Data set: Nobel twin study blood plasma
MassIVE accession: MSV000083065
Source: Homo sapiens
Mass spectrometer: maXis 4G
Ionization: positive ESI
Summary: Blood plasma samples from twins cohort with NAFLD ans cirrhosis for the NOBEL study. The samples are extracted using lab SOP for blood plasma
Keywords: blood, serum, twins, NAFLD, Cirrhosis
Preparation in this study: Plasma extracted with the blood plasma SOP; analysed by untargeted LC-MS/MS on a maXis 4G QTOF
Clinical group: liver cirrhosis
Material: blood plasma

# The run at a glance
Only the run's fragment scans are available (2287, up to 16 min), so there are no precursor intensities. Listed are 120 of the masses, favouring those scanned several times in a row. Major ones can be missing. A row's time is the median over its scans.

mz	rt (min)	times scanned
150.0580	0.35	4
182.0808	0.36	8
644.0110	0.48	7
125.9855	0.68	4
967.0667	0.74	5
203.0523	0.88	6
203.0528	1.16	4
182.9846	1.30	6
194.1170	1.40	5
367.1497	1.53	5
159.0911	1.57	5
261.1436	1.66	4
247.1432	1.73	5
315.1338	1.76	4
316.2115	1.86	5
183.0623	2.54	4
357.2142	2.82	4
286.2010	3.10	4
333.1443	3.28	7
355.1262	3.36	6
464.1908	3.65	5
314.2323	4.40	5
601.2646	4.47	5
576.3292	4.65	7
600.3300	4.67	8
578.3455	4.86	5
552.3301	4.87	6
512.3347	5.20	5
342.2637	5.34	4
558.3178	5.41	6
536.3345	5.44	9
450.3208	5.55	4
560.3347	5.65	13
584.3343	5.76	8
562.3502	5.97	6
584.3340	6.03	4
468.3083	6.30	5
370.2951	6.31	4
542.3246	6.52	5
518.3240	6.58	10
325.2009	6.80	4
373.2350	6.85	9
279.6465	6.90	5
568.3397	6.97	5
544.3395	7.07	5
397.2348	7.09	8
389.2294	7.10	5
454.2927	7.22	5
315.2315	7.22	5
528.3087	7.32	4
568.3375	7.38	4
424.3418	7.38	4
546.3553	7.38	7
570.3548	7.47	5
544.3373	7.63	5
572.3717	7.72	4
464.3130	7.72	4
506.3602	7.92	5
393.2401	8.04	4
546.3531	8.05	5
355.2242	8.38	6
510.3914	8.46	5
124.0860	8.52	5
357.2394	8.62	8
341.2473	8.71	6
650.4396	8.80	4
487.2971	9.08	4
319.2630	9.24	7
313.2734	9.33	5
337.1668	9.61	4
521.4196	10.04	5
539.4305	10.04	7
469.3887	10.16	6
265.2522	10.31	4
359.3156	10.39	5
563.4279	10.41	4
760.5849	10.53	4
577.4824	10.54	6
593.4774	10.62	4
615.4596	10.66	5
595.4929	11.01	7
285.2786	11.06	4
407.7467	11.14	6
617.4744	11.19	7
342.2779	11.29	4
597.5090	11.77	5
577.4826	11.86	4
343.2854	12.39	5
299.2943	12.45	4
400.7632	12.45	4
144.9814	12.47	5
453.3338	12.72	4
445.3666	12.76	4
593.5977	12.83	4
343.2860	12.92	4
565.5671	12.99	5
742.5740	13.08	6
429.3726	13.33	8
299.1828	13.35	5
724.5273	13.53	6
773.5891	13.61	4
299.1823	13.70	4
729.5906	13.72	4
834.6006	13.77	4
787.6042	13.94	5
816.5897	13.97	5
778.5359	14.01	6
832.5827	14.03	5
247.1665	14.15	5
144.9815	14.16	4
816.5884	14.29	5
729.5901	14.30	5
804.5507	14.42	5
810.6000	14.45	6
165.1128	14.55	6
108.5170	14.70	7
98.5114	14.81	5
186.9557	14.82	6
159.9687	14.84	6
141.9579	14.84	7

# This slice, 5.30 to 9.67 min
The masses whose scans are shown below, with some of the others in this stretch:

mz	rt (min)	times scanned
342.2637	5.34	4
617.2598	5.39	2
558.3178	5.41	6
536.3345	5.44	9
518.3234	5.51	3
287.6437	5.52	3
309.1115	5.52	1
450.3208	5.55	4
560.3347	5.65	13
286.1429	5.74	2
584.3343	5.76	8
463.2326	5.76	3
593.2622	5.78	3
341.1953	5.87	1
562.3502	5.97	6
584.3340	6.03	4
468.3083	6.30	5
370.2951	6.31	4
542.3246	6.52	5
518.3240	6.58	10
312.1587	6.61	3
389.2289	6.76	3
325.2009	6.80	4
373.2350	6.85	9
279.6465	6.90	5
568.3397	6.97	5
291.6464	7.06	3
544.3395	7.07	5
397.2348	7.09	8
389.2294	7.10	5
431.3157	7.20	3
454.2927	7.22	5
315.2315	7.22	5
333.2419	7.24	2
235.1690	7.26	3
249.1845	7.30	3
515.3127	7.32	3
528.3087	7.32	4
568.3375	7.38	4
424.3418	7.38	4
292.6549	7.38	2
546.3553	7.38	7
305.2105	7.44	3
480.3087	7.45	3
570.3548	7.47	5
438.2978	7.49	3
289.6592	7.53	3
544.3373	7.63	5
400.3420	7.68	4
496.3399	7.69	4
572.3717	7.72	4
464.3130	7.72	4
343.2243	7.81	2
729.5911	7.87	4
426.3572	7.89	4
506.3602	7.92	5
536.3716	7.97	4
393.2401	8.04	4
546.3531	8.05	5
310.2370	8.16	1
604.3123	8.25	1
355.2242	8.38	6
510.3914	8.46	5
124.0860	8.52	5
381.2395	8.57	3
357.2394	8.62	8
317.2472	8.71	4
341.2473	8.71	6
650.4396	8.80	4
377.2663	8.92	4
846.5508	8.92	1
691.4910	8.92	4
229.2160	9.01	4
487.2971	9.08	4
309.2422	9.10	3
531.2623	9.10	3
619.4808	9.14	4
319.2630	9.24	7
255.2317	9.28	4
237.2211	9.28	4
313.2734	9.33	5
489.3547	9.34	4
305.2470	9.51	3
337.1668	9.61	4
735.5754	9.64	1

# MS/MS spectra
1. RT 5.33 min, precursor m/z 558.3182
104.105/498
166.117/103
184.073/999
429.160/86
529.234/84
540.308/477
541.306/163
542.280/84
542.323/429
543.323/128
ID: Likely formula C28H48NO8P ([M+H]+, ion C28H49NO8P+). A better scan would help confirm this. Estimated probability 0.72.
Peaks: 540.308 C28H47NO7P+ | 184.073 C5H15NO4P+

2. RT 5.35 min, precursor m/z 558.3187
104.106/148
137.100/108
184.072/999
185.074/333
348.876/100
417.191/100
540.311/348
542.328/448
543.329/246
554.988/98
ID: Tentatively the lipid LPC 20:5;O (C28H48NO8P, [M+H]+).

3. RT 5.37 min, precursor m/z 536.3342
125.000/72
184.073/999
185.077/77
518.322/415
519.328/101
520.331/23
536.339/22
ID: Likely formula C26H50NO8P ([M+H]+, ion C26H51NO8P+). Estimated probability 0.80.
Peaks: 536.339 precursor | 518.322 C26H49NO7P+ | 184.073 C5H15NO4P+ | 125.000 C2H6O4P+

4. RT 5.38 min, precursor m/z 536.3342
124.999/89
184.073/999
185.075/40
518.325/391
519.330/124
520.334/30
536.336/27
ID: Likely formula C26H50NO8P ([M+H]+, ion C26H51NO8P+). Estimated probability 0.80.
Peaks: 536.336 precursor | 184.073 C5H15NO4P+ | 124.999 C2H6O4P+

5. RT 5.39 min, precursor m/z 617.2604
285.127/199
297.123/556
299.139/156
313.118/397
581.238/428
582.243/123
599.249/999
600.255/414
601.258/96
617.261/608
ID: Tentative composition C33H37N4O8+. A better scan would help confirm this. Estimated probability 0.81.
Peaks: 617.261 precursor | 599.249 C33H35N4O7+ | 581.238 C33H33N4O6+ | 313.118 C17H17N2O4+ | 299.139 C17H19N2O3+ | 297.123 C17H17N2O3+

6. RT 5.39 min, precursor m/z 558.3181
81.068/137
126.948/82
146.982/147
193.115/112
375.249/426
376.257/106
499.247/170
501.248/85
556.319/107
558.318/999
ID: Appears at about the same time as scan 3, and together they fit one molecule, C26H50NO8P, as [M+H]+ there and [M+Na]+ here. The ion is then C26H50NNaO8P+.

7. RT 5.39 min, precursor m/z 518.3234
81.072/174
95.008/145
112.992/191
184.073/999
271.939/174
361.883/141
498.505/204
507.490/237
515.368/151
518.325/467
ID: Elutes with scan 3, and the two masses fit one molecule, C26H50NO8P, as [M+H]+ there and [M+H-H2O]+ here. That would make the ion C26H49NO7P+.

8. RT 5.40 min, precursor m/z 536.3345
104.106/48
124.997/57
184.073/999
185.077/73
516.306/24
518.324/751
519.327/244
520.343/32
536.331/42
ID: Likely formula C26H50NO8P ([M+H]+, ion C26H51NO8P+). Estimated probability 0.81. Likely class: Glycerophospholipids.
Peaks: 536.331 precursor | 518.324 C26H49NO7P+ | 184.073 C5H15NO4P+ | 104.106 C5H14NO+

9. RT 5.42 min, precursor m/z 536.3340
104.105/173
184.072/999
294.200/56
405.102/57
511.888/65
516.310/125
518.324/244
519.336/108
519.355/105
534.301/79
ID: Tentative composition C26H51NO8P+. Estimated probability 0.83.
Peaks: 518.324 C26H49NO7P+ | 184.072 C5H15NO4P+

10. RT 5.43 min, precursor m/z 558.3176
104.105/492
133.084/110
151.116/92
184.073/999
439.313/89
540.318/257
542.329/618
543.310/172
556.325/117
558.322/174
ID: Comes out with scan 3, and together they fit one molecule, C26H50NO8P, as [M+H]+ there and [M+Na]+ here. The ion is then C26H50NNaO8P+.

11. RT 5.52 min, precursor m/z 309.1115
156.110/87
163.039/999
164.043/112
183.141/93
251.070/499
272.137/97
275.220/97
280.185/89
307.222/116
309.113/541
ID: Likely formula C19H16O4 ([M+H]+, ion C19H17O4+). Estimated probability 0.97.
Peaks: 309.113 precursor | 251.070 C16H11O3+ | 163.039 C9H7O3+
Candidates for C19H16O4 [M+H]+, with the chance of each: Warfarin, CC(=O)CC(c1ccccc1)c1c(O)oc2ccccc2c1=O, p=0.27 | 4-hydroxy-3-(3-hydroxy-1-phenylbut-3-enyl)chromen-2-one, C=C(O)CC(c1ccccc1)c1c(O)c2ccccc2oc1=O, p=0.12 | other, p=0.61

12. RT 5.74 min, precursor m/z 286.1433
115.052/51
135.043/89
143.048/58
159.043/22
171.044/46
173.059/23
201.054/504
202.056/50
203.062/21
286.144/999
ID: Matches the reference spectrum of Piperine. Formula C17H19NO3, ion [M+H]+, structure O=C(C=CC=Cc1ccc2c(c1)OCO2)N1CCCCC1. Stereochemistry is not determined.
Peaks: 286.144 precursor | 201.054 C12H9O3+ (*C(=O)C=CC=Cc1ccc2c(c1)OCO2) | 173.059 C11H9O2+ (*C=CC=Cc1ccc2c(c1)OCO2) | 171.044 C11H7O2+ | 159.043 C10H7O2+ | 143.048 C10H7O+ | 135.043 C8H7O2+

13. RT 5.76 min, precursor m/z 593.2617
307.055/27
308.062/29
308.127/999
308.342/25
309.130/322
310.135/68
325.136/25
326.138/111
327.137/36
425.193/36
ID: Comes out with scan 12, and together they fit one molecule, C17H19NO3, as [M+H]+ there and [2M+Na]+ here. So this ion is probably C34H38N2NaO6+.
Peaks: 326.138 C19H20NO4+ | 308.127 C19H18NO3+

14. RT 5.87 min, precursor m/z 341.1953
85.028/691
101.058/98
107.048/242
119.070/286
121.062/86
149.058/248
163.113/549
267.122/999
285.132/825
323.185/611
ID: Likely formula C18H28O6 ([M+H]+, ion C18H29O6+). Estimated probability 0.96.
Peaks: 323.185 C18H27O5+ | 285.132 C14H21O6+ | 267.122 C14H19O5+ | 119.070 C5H11O3+ | 107.048 C7H7O+ | 101.058 C5H9O2+ | 85.028 C4H5O2+
Candidates for C18H28O6 [M+H]+, with the chance of each: CC(C)(C)c1cc(CCC(=O)OCC(CO)(CO)CO)ccc1O (in silico), p=0.21 | other, p=0.79

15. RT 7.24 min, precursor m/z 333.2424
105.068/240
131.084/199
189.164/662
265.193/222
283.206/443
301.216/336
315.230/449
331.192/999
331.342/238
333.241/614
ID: Ion formula C21H33O3+; adduct and structure open.

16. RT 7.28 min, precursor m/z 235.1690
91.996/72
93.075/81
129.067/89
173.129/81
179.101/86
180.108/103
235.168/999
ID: Tentative composition C15H23O2+.

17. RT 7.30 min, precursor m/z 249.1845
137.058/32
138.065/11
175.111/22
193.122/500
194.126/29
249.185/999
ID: [M+H]+ of C16H24O2; best candidate, uncertain: 3',5'-Bis(tert-butyl)-4'-hydroxyacetophenone, CC(=O)c1cc(C(C)(C)C)c(O)c(C(C)(C)C)c1. A better scan would help confirm this. Estimated probability 0.62.
Peaks: 249.185 precursor | 193.122 C12H17O2+ | 175.111 C12H15O+
Candidates for C16H24O2 [M+H]+, with the chance of each: 3',5'-Bis(tert-butyl)-4'-hydroxyacetophenone, CC(=O)c1cc(C(C)(C)C)c(O)c(C(C)(C)C)c1, p=0.62 | other, p=0.38

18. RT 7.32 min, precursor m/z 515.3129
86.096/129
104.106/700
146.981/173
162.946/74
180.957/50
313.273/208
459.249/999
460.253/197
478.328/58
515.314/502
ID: Precursor loses C4H8 to 459.249. Fragments with one fitting formula: 104.106 C5H14NO+, 86.096 C5H12N+. Possible markers: 104.106 (choline).

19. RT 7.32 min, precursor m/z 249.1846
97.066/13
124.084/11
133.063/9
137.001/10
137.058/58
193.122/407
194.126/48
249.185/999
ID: Likely formula C16H24O2 ([M+H]+, ion C16H25O2+). A better scan would help confirm this. Estimated probability 0.92.
Peaks: 249.185 precursor | 193.122 C12H17O2+
Candidates for C16H24O2 [M+H]+, with the chance of each: 3',5'-Bis(tert-butyl)-4'-hydroxyacetophenone, CC(=O)c1cc(C(C)(C)C)c(O)c(C(C)(C)C)c1, p=0.39 | 1-(3,5-dibutyl-4-hydroxyphenyl)ethanone, CCCCc1cc(C(C)=O)cc(CCCC)c1O, p=0.03 | other, p=0.58

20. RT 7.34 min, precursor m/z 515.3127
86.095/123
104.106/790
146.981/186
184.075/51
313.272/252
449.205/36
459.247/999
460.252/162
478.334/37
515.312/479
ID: Precursor loses C4H8 to 459.247. Fragments with one fitting formula: 104.106 C5H14NO+, 86.095 C5H12N+. Possible markers: 104.106 (choline).

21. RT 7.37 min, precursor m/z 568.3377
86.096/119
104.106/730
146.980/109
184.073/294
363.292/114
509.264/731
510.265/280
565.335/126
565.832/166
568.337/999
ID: Likely formula C28H52NO7P ([M+Na]+, ion C28H52NNaO7P+). Estimated probability 0.74. Likely class: Glycerophospholipids.
Peaks: 568.337 precursor | 509.264 C25H43NaO7P+ | 363.292 C26H37N+• | 104.106 C5H14NO+ | 86.096 C5H12N+

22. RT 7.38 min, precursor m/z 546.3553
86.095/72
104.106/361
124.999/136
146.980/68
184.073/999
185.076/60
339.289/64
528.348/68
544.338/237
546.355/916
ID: Comes out with scan 21, and the two masses fit one molecule, C28H52NO7P, as [M+Na]+ there and [M+H]+ here. Probably LPC 20:3, C28H52NO7P, as [M+H]+. Estimated probability 0.72.
Peaks: 546.355 precursor | 339.289 C21H39O3+ | 184.073 C5H15NO4P+ | 124.999 C2H6O4P+ | 104.106 C5H14NO+ | 86.095 C5H12N+

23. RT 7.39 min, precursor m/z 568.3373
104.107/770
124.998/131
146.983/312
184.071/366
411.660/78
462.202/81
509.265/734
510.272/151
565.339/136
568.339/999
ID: Elutes with scan 22, and together they fit one molecule, C28H52NO7P, as [M+H]+ there and [M+Na]+ here. From this scan alone: Fragments with one fitting formula: 104.107 C5H14NO+. Possible markers: 104.107 (choline).

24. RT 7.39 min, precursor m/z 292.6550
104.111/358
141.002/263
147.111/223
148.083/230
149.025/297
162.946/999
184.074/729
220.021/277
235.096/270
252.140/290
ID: Not annotated.

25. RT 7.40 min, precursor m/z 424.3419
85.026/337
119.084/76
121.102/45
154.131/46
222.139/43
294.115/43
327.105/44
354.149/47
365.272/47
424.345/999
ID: No annotation.

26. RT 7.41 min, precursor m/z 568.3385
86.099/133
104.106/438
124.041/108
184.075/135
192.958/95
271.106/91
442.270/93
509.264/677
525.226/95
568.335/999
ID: Elutes with scan 22, and the two masses fit one molecule, C28H52NO7P, as [M+H]+ there and [M+Na]+ here. So this ion is probably C28H52NNaO7P+.
Peaks: 568.335 precursor | 509.264 C25H43NaO7P+ | 271.106 C11H21NaO4P+ | 184.075 C12H10NO+ | 104.106 C5H14NO+

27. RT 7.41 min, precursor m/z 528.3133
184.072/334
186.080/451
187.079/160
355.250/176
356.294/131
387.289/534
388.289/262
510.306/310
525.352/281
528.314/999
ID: Not annotated.

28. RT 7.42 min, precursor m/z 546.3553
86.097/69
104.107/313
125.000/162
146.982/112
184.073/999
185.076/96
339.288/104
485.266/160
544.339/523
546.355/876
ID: Comes out with scan 21, and the two masses fit one molecule, C28H52NO7P, as [M+Na]+ there and [M+H]+ here. Tentatively the lipid LPC 20:3 (C28H52NO7P, [M+H]+). Estimated probability 0.69.
Peaks: 546.355 precursor | 339.288 C21H39O3+ | 184.073 C5H15NO4P+ | 125.000 C2H6O4P+ | 104.107 C5H14NO+ | 86.097 C5H12N+

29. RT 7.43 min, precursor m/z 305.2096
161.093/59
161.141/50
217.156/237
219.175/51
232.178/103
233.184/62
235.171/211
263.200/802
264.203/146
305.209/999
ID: Ion formula C19H29O3+; adduct and structure open. A better scan would help confirm this. Estimated probability 0.94.
Peaks: 305.209 precursor | 263.200 C17H27O2+

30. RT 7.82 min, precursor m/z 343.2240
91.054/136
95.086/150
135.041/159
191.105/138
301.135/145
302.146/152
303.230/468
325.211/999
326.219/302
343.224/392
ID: Ion formula C20H32NaO3+; adduct and structure open. Estimated probability 0.94.
Peaks: 343.224 precursor | 326.219 C20H31NaO2+• | 325.211 C20H30NaO2+ | 191.105 C12H15O2+ | 135.041 C6H8NaO2+ | 95.086 C7H11+ | 91.054 C7H7+

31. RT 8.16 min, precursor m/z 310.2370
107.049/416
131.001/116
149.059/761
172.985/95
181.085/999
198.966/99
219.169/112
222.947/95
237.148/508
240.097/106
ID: Ion formula C18H32NO3+; adduct and structure open. Estimated probability 0.97.
Peaks: 237.148 C14H21O3+ | 181.085 C10H13O3+ | 149.059 C9H9O2+ | 107.049 C7H7O+

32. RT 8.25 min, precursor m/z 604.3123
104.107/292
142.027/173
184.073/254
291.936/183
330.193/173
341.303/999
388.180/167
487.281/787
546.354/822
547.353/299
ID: Fragments with one fitting formula: 104.107 C5H14NO+. Possible markers: 104.107 (choline).

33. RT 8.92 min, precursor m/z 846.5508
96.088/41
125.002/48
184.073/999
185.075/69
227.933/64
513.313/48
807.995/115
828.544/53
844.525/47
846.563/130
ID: Tentative composition C44H81NO12P+. Estimated probability 0.84.
Peaks: 184.073 C5H15NO4P+

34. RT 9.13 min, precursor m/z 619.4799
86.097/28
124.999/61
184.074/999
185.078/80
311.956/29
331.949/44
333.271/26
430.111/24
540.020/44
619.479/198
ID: Tentatively the lipid SM 28:1;O2 (C33H67N2O6P, [M+H]+). A better scan would help confirm this. Estimated probability 0.69.
Peaks: 619.479 precursor | 124.999 C2H6O4P+

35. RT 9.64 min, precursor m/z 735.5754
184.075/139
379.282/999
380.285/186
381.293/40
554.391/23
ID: Ion formula C42H80NaO8+; adduct and structure open. Estimated probability 0.95.

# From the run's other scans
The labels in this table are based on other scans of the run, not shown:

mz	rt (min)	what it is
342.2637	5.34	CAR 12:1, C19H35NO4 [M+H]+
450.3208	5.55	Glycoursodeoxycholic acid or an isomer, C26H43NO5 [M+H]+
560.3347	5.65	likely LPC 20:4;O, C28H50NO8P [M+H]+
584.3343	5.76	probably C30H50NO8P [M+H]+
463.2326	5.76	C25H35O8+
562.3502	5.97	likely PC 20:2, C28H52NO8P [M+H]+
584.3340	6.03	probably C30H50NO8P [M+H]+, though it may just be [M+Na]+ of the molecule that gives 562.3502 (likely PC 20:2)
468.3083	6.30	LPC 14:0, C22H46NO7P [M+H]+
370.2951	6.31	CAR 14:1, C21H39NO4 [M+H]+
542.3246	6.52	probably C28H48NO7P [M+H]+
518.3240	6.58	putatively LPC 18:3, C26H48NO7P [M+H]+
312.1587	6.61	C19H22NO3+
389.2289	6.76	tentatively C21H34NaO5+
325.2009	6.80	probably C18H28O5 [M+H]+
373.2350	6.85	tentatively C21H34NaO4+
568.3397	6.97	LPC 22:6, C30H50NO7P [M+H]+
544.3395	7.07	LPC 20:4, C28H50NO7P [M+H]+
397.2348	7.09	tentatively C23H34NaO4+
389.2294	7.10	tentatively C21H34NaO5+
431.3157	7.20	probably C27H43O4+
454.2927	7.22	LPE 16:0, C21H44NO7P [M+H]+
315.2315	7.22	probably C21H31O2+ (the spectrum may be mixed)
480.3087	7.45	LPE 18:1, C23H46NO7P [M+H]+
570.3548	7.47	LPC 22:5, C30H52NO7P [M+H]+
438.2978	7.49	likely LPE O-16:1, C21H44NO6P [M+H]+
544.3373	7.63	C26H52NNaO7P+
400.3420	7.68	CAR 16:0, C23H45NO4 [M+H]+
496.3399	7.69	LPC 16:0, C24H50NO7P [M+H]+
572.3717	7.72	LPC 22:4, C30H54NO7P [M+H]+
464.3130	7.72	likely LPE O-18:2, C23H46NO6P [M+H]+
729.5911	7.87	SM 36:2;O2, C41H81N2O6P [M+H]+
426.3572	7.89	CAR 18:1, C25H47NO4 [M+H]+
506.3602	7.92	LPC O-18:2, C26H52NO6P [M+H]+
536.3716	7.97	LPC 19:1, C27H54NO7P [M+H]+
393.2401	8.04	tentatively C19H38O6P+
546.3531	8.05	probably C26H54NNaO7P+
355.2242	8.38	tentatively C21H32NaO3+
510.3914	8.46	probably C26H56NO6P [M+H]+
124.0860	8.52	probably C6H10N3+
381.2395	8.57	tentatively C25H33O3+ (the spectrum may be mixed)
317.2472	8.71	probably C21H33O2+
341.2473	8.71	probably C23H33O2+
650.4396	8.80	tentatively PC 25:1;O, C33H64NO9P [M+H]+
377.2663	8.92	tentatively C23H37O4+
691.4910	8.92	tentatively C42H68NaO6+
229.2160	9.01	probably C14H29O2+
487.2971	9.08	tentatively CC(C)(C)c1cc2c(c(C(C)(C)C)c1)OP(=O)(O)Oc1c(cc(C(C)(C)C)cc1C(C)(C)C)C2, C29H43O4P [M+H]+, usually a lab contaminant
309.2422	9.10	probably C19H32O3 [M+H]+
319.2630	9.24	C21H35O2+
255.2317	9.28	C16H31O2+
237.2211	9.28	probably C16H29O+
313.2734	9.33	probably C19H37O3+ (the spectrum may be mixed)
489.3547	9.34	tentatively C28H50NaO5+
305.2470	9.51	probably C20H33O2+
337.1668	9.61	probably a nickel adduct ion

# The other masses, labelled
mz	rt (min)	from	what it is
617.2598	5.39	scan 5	tentatively C33H37N4O8+
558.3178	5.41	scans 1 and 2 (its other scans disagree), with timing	tentatively LPC 20:5;O, C28H48NO8P [M+H]+, though it may just be [M+Na]+ of the molecule that gives 536.3345 (C26H50NO8P)
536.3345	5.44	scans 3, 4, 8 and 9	probably C26H50NO8P [M+H]+
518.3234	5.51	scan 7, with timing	probably [M+H-H2O]+ of the molecule that gives 536.3345 (C26H50NO8P)
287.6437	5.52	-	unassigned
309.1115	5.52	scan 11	probably C19H16O4 [M+H]+
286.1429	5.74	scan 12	putatively Piperine, C17H19NO3 [M+H]+
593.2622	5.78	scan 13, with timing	probably [2M+Na]+ of the molecule that gives 286.1429 (putatively Piperine)
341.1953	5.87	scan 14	probably C18H28O6 [M+H]+
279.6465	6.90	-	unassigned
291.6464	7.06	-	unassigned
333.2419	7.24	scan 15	probably C21H33O3+
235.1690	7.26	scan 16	tentatively C15H23O2+
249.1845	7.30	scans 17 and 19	tentatively 3',5'-Bis(tert-butyl)-4'-hydroxyacetophenone, C16H24O2 [M+H]+, usually a lab contaminant
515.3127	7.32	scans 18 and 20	unassigned
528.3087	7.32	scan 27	unassigned
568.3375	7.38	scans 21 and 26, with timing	probably [M+Na]+ of the molecule that gives 546.3553 (likely LPC 20:3)
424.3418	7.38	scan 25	unassigned
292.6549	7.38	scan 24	unassigned
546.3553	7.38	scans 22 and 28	likely LPC 20:3, C28H52NO7P [M+H]+
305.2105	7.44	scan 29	probably C19H29O3+
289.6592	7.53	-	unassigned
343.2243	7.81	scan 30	C20H32NaO3+
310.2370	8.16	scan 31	C18H32NO3+
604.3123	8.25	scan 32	unassigned
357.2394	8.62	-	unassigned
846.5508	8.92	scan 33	tentatively C44H81NO12P+
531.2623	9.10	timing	probably [M+2Na-H]+ of the molecule that gives 487.2971 (C29H43O4P), usually a lab contaminant
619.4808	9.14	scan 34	tentatively SM 28:1;O2, C33H67N2O6P [M+H]+
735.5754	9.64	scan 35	C42H80NaO8+

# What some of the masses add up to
- At 5.44 min, 2 masses probably come from one molecule, C26H50NO8P: 536.3345 [M+H]+ and 518.3234 [M+H-H2O]+.
- At 5.74 min, 2 masses probably come from one molecule, putatively Piperine (C17H19NO3): 286.1429 [M+H]+ and 593.2622 [2M+Na]+.
- At 7.38 min, 2 masses probably come from one molecule, likely LPC 20:3 (C28H52NO7P): 546.3553 [M+H]+ and 568.3375 [M+Na]+.
- At 9.08 min, 2 masses probably come from one molecule, tentatively CC(C)(C)c1cc2c(c(C(C)(C)C)c1)OP(=O)(O)Oc1c(cc(C(C)(C)C)cc1C(C)(C)C)C2 (C29H43O4P), usually a lab contaminant: 487.2971 [M+H]+ and 531.2623 [M+2Na-H]+.